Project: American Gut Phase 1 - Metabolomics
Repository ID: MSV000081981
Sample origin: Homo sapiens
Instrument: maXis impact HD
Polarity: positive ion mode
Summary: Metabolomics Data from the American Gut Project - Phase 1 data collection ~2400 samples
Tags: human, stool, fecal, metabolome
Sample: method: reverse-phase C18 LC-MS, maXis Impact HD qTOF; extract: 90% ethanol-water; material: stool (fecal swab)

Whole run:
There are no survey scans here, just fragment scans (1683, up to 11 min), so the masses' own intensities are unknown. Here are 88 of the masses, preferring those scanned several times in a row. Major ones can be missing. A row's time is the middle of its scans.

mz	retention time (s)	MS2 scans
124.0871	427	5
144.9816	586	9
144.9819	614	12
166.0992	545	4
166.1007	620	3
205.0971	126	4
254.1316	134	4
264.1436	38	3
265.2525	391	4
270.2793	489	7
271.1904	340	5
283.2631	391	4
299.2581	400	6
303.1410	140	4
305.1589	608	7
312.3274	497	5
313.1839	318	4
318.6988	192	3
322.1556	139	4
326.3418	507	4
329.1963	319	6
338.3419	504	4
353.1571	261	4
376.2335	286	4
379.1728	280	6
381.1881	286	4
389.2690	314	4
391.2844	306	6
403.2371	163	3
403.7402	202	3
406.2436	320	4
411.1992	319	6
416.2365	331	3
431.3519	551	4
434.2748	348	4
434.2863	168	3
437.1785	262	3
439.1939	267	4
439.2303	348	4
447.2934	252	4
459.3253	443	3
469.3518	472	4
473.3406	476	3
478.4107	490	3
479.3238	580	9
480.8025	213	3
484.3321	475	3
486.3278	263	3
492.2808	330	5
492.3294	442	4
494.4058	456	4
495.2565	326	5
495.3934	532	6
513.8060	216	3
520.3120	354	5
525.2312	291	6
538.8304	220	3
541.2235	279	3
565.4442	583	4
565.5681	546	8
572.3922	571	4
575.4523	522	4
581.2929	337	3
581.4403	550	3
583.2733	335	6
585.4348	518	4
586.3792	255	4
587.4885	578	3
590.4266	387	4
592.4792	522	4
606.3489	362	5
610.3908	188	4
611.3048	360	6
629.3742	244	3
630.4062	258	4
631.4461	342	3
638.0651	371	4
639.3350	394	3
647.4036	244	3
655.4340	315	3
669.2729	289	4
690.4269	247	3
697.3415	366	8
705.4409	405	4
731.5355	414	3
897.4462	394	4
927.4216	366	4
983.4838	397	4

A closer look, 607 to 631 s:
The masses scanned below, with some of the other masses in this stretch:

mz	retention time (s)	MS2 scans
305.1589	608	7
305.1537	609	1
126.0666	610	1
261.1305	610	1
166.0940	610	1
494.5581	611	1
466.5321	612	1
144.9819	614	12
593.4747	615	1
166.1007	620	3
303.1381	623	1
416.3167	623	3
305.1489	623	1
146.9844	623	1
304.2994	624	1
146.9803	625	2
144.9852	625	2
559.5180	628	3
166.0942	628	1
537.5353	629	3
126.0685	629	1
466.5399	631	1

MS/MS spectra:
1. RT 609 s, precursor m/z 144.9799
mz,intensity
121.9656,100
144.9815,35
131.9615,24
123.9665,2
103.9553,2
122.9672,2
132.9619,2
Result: Likely inorganic or metal-containing ion. Estimated probability 0.80.

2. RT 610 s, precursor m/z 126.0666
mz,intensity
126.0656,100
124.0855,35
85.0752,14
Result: Best ion formula, uncertain: C5H8N3O+. This scan alone may not settle the call.

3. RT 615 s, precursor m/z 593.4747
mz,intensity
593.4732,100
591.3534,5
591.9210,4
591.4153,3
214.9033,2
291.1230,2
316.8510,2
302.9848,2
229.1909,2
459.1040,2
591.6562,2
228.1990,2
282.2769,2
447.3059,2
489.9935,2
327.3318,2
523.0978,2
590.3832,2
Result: Best ion formula, uncertain: C36H65O6+. This scan alone may not settle the call.

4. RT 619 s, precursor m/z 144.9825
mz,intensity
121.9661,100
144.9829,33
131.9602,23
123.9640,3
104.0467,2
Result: Likely inorganic or metal-containing ion. Estimated probability 0.80.

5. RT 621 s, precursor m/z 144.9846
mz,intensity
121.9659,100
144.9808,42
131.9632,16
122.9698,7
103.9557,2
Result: Likely inorganic or metal-containing ion. This scan alone may not settle the call. Estimated probability 0.57.

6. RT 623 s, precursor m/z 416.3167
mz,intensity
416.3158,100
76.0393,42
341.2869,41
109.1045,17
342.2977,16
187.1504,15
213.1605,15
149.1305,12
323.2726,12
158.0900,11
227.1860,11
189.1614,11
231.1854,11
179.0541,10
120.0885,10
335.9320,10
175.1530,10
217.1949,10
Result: [M+H-H2O]+ of C26H43NO4; a weak lead is Glycolithocholic acid, CC(CCC(=O)NCC(=O)O)C1CCC2C3CCC4CC(O)CCC4(C)C3CCC12C or something close to it.

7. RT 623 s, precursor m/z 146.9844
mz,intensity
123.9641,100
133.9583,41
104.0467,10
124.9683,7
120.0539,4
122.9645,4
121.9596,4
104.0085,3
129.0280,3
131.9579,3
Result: Likely inorganic or metal-containing ion. Estimated probability 0.80.

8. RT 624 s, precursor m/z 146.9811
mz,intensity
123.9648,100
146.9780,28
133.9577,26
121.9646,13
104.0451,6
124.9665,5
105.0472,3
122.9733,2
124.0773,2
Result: Likely inorganic or metal-containing ion. Estimated probability 0.80.

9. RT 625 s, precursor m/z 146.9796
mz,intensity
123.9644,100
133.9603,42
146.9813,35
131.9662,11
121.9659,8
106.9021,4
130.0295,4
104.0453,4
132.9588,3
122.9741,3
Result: Likely inorganic or metal-containing ion. Estimated probability 0.80.

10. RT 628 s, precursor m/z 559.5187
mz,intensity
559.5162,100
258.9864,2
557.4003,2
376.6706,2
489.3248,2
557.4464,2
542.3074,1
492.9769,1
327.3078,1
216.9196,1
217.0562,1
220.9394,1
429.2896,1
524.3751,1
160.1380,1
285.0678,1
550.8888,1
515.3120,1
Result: Best ion formula, uncertain: C34H68N2NaO2+. Another ion of the same compound would help confirm this.

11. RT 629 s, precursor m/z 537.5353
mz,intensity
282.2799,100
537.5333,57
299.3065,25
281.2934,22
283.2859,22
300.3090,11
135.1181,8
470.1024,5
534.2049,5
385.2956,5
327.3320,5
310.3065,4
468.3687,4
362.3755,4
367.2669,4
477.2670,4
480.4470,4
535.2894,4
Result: C34H69N2O2+; most likely C34H68N2O2 as [M+H]+. No structure assigned. This scan alone may not settle the call. Estimated probability 0.93.
Peak assignments:
  281.2934 = C18H37N2+
  282.2799 = C18H36NO+
  299.3065 = C18H39N2O+
  537.5333 = C34H69N2O2+ (precursor)
Possible structures for C34H68N2O2 [M+H]+ (probability):
  N-[2-(hexadecanoylamino)ethyl]hexadecanamide, CCCCCCCCCCCCCCCC(=O)NCCNC(=O)CCCCCCCCCCCCCCC 45%
  not listed 55%

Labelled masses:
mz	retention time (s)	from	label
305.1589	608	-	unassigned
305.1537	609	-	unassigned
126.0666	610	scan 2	tentatively C5H8N3O+
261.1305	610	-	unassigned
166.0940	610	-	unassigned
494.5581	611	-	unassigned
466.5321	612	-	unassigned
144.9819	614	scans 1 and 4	probably an inorganic or metal-containing ion
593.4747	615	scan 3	tentatively C36H65O6+
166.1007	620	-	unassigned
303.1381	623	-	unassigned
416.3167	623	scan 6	tentatively Glycolithocholic acid or an isomer, C26H43NO4 [M+H-H2O]+
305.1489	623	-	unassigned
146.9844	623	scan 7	probably an inorganic or metal-containing ion
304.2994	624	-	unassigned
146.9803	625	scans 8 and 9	probably an inorganic or metal-containing ion
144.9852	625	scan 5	probably an inorganic or metal-containing ion
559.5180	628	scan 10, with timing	probably [M+Na]+ of the molecule that gives 537.5353 (C34H68N2O2)
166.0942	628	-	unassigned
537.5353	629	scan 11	probably C34H68N2O2 [M+H]+
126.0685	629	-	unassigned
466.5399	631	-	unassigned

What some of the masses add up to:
- At 629 s, 2 masses probably come from one molecule, C34H68N2O2: 537.5353 [M+H]+ and 559.5180 [M+Na]+.